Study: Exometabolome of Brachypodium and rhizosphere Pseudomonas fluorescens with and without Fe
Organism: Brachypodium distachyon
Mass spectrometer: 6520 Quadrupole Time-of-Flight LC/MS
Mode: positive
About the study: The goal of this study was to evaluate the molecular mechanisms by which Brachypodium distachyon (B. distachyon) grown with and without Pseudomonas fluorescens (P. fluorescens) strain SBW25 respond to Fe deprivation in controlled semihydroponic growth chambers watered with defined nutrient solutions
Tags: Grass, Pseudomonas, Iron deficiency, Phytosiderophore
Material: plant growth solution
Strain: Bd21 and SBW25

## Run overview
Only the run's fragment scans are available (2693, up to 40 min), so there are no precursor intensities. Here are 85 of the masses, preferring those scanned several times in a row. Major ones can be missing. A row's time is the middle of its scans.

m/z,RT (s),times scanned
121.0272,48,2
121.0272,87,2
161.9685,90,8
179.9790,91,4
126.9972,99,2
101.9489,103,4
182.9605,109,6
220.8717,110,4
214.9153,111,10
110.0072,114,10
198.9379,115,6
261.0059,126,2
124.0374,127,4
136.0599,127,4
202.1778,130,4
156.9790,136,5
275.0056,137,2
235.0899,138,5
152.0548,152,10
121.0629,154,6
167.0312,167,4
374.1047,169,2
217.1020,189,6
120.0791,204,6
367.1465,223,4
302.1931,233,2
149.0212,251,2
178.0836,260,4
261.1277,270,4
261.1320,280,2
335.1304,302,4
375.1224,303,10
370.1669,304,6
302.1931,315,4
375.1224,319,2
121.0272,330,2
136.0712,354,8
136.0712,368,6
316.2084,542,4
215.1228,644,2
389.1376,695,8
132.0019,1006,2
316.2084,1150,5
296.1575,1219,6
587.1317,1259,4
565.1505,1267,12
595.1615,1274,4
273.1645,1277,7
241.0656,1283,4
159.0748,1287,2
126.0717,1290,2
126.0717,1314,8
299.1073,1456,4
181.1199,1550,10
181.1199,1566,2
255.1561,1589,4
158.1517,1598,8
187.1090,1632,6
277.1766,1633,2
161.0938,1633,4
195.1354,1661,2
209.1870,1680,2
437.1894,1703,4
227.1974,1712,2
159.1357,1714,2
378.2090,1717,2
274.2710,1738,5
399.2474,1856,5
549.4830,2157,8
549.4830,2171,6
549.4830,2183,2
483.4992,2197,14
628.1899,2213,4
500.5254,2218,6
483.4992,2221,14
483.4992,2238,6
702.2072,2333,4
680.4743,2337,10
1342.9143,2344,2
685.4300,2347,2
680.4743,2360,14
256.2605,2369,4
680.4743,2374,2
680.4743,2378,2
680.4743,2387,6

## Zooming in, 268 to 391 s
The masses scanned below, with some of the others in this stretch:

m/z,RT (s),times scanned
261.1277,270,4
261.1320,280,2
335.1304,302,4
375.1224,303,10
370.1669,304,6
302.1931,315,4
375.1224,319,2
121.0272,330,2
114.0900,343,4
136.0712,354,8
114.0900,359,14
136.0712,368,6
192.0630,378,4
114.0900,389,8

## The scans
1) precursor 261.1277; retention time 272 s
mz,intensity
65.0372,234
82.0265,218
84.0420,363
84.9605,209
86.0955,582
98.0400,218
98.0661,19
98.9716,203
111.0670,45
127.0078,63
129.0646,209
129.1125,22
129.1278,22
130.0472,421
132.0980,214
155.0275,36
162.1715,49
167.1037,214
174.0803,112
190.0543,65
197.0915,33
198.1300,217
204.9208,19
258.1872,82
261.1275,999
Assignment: Low-mass fragments fit 86.0955 C5H12N+. Commonly read as 86.0955 (leucine or isoleucine immonium), though other structures fit.

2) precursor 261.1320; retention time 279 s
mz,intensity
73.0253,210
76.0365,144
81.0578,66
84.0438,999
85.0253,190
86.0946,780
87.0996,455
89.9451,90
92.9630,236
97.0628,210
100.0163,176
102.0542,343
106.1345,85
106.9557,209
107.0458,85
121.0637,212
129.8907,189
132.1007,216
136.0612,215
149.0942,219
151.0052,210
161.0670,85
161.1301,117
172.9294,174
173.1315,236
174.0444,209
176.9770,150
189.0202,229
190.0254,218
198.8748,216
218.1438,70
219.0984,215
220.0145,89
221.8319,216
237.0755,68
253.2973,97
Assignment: Low-mass fragments fit 102.0542 C4H8NO2+, 84.0438 C4H6NO+. Commonly read as 84.0438 (glutamate or glutamine fragment), though other structures fit.

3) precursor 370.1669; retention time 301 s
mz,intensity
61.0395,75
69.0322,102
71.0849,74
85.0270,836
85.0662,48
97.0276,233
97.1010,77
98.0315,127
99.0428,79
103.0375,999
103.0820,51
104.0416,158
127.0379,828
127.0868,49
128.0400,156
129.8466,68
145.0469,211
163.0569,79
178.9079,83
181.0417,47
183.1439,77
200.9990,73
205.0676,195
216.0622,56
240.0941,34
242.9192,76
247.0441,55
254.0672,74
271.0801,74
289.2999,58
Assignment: Likely formula C14H24O10 ([M+NH4]+, ion C14H28NO10+). Confidence 0.94.
Annotated peaks:
m/z 69.0322 C4H5O+
m/z 71.0849 C5H11+
m/z 85.0270 C4H5O2+
m/z 97.0276 C5H5O2+
m/z 97.1010 C7H13+
m/z 99.0428 C5H7O2+
m/z 103.0375 C4H7O3+
m/z 127.0379 C6H7O3+
m/z 205.0676 C8H13O6+
m/z 271.0801 C12H15O7+
Structure candidates for C14H24O10 [M+NH4]+, most likely first:
CCOC1OC(COC(=O)CC(C)(O)CC(=O)O)C(O)C(O)C1O (23%)
CCOC1OC(CO)C(OC(=O)CC(C)(O)CC(=O)O)C(O)C1O (7%)
not listed (70%)

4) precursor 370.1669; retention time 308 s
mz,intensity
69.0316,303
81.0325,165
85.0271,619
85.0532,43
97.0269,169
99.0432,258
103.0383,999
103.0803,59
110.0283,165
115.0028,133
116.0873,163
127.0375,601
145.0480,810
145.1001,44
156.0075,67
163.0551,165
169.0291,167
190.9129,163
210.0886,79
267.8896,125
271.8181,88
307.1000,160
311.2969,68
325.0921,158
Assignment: Likely formula C14H24O10 ([M+NH4]+, ion C14H28NO10+). Confidence 0.94.
Annotated peaks:
m/z 81.0325 C5H5O+
m/z 85.0271 C4H5O2+
m/z 97.0269 C5H5O2+
m/z 99.0432 C5H7O2+
m/z 103.0383 C4H7O3+
m/z 127.0375 C6H7O3+
m/z 145.0480 C6H9O4+
m/z 145.1001 C11H13+
m/z 307.1000 C12H19O9+
Structure candidates for C14H24O10 [M+NH4]+, most likely first:
CCOC1OC(COC(=O)CC(C)(O)CC(=O)O)C(O)C(O)C1O (23%)
CCOC1OC(CO)C(OC(=O)CC(C)(O)CC(=O)O)C(O)C1O (7%)
not listed (70%)

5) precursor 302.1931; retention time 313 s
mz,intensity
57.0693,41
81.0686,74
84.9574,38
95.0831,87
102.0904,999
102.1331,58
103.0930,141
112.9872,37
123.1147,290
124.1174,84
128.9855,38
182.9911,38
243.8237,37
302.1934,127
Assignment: Likely formula C15H27NO5 ([M+H]+, ion C15H28NO5+). A better scan would help confirm this. Confidence 0.77.
Annotated peaks:
m/z 57.0693 C4H9+
m/z 81.0686 C6H9+
m/z 102.0904 C5H12NO+
m/z 123.1147 C9H15+
m/z 302.1934 C15H28NO5+ (precursor)
Structure candidates for C15H27NO5 [M+H]+, most likely first:
CC1(C)CC(OC(=O)CCC(=O)O)CC(C)(C)N1CCO (16%)
not listed (84%)

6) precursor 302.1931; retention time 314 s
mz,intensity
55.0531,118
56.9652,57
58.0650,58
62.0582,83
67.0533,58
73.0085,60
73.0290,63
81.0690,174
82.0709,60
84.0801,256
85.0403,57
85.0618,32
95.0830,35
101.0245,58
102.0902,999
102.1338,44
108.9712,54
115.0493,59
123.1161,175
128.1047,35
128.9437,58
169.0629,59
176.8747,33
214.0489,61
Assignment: Likely formula C15H27NO5 ([M+H]+, ion C15H28NO5+). Confidence 0.93.
Annotated peaks:
m/z 55.0531 C4H7+
m/z 58.0650 C3H8N+
m/z 67.0533 C5H7+
m/z 81.0690 C6H9+
m/z 84.0801 C5H10N+
m/z 102.0902 C5H12NO+
m/z 123.1161 C9H15+
Structure candidates for C15H27NO5 [M+H]+, most likely first:
CC1(C)CC(OC(=O)CCC(=O)O)CC(C)(C)N1CCO (51%)
not listed (49%)

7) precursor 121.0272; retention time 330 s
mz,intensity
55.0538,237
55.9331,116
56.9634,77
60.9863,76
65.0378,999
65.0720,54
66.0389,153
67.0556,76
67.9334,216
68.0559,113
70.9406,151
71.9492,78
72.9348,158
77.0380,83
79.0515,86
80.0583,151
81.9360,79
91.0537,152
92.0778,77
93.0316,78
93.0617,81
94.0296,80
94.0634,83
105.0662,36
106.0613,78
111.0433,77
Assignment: Composition C7H5O2+; not identified further. Some main peaks are unassigned, so the spectrum may be mixed.

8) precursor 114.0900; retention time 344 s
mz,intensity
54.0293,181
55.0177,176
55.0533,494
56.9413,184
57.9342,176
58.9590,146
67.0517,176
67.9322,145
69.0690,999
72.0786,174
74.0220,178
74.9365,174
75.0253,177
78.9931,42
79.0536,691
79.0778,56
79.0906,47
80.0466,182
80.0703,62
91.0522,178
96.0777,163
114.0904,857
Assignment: Composition C6H12NO+; not identified further. Confidence 0.98.
Annotated peaks:
m/z 55.0177 C3H3O+ loss of C3H9N
m/z 55.0533 C4H7+ loss of C2H5NO
m/z 69.0690 C5H9+ loss of CH3NO
m/z 79.0536 C6H7+ loss of H2O + NH3
m/z 114.0904 C6H12NO+ (precursor)

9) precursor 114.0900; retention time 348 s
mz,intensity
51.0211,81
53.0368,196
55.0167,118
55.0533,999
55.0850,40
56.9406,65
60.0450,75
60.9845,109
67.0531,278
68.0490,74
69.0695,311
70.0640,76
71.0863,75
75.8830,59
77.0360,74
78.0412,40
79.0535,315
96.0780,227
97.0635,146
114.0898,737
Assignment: Composition C6H12NO+; not identified further. Confidence 1.00.
Annotated peaks:
m/z 55.0167 C3H3O+ loss of C3H9N
m/z 55.0533 C4H7+ loss of C2H5NO
m/z 60.0450 C2H6NO+ loss of C4H6
m/z 67.0531 C5H7+ loss of CH5NO
m/z 68.0490 C4H6N+ loss of C2H6O
m/z 69.0695 C5H9+ loss of CH3NO
m/z 70.0640 C4H8N+ loss of C2H4O
m/z 79.0535 C6H7+ loss of H2O + NH3
m/z 97.0635 C6H9O+ loss of NH3
m/z 114.0898 C6H12NO+ (precursor)

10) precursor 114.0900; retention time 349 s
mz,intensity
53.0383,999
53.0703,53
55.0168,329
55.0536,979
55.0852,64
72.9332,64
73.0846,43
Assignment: Composition C6H12NO+; not identified further. Confidence 0.99.
Annotated peaks:
m/z 53.0383 C4H5+ loss of C2H7NO
m/z 55.0168 C3H3O+ loss of C3H9N
m/z 55.0536 C4H7+ loss of C2H5NO

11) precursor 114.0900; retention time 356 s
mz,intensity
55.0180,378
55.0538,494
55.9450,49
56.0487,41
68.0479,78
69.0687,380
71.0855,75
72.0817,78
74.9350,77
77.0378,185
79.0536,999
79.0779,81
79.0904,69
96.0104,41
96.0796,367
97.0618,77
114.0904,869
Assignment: Composition C6H12NO+; not identified further. Confidence 1.00.
Annotated peaks:
m/z 55.0180 C3H3O+ loss of C3H9N
m/z 55.0538 C4H7+ loss of C2H5NO
m/z 56.0487 C3H6N+ loss of C3H6O
m/z 68.0479 C4H6N+ loss of C2H6O
m/z 69.0687 C5H9+ loss of CH3NO
m/z 71.0855 C5H11+ loss of HNCO
m/z 79.0536 C6H7+ loss of H2O + NH3
m/z 96.0796 C6H10N+ loss of H2O
m/z 114.0904 C6H12NO+ (precursor)

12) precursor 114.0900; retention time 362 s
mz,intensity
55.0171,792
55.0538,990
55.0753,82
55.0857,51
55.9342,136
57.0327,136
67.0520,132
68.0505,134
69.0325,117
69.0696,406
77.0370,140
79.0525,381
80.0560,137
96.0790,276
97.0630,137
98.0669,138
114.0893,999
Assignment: [M+H]+ of C6H11NO; best candidate, uncertain: Caprolactam, OC1=NCCCCC1. Confidence 0.69.
Annotated peaks:
m/z 55.0171 C3H3O+ loss of C3H9N
m/z 55.0538 C4H7+ loss of C2H5NO
m/z 57.0327 C3H5O+ loss of C3H7N
m/z 69.0325 C4H5O+ loss of C2H7N
m/z 69.0696 C5H9+ loss of CH3NO
m/z 79.0525 C6H7+ loss of H2O + NH3
m/z 96.0790 C6H10N+ loss of H2O
m/z 97.0630 C6H9O+ loss of NH3
m/z 114.0893 C6H12NO+ (precursor)
Structure candidates for C6H11NO [M+H]+, most likely first:
Caprolactam, OC1=NCCCCC1 (69%)
Cyclohexanone oxime, ON=C1CCCCC1 (7%)
not listed (24%)

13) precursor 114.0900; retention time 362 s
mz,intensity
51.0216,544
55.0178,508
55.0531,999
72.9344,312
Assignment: Composition C6H12NO+; not identified further. Confidence 1.00.
Annotated peaks:
m/z 51.0216 C4H3+
m/z 55.0178 C3H3O+ loss of C3H9N
m/z 55.0531 C4H7+ loss of C2H5NO

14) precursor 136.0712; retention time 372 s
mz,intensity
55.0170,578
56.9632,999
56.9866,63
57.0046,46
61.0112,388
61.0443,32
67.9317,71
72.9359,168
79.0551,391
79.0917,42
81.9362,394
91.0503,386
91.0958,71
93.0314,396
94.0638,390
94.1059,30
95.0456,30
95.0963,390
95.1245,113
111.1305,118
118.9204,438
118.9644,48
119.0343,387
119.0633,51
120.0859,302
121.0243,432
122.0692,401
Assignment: Neutral losses: CH3NO to 91.0503. Low-mass fragments fit 94.0638 C6H8N+, 55.0170 C3H3O+.

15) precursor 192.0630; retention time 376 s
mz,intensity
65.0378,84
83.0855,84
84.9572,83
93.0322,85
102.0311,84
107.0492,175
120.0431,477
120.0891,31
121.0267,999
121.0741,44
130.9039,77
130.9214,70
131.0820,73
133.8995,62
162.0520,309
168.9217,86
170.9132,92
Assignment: Best ion formula, uncertain: C10H10NO3+. Confidence 0.59.
Annotated peaks:
m/z 65.0378 C5H5+
m/z 93.0322 C6H5O+ loss of C4H5NO2
m/z 107.0492 C7H7O+ loss of C3H3NO2
m/z 120.0431 C7H6NO+ loss of C3H4O2
m/z 121.0267 C7H5O2+ loss of C3H5NO

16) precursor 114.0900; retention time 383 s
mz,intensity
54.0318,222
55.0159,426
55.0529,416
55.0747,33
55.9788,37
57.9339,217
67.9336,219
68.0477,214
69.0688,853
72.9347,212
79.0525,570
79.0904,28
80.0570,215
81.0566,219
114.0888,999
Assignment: Neutral losses: H2O + NH3 to 79.0525, CH3NO to 69.0688, C2H6O to 68.0477, C3H9N to 55.0159. Low-mass fragments fit 69.0688 C5H9+, 55.0529 C4H7+.

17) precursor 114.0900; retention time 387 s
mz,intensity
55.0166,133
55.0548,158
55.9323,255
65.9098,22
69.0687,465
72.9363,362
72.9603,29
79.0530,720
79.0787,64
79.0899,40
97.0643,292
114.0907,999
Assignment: Composition C6H12NO+; not identified further. Confidence 0.96.
Annotated peaks:
m/z 55.0166 C3H3O+ loss of C3H9N
m/z 55.0548 C4H7+ loss of C2H5NO
m/z 69.0687 C5H9+ loss of CH3NO
m/z 79.0530 C6H7+ loss of H2O + NH3
m/z 97.0643 C6H9O+ loss of NH3
m/z 114.0907 C6H12NO+ (precursor)

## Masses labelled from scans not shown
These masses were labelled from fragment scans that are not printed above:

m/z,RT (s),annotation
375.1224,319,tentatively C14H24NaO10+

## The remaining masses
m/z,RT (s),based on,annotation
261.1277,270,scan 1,no label
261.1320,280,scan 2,no label
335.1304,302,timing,probably [M+H-H2O]+ of the molecule that gives 370.1669 (C14H24O10)
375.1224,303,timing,probably [M+Na]+ of the molecule that gives 370.1669 (C14H24O10)
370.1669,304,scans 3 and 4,probably C14H24O10 [M+NH4]+
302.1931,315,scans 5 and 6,probably C15H27NO5 [M+H]+
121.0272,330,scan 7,probably C7H5O2+ (the spectrum may be mixed)
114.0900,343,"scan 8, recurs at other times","C6H12NO+ (perhaps background, or a peak's tail)"
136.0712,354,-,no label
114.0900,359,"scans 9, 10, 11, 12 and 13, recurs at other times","tentatively Caprolactam, C6H11NO [M+H]+, usually a lab contaminant (perhaps background, or a peak's tail)"
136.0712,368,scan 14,no label
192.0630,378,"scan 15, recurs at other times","tentatively C10H10NO3+ (perhaps background, or a peak's tail)"
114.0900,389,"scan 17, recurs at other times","C6H12NO+ (perhaps background, or a peak's tail)"

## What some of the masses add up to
- At 304 s, 3 masses probably come from one molecule, C14H24O10: 370.1669 [M+NH4]+, 375.1224 [M+Na]+ and 335.1304 [M+H-H2O]+.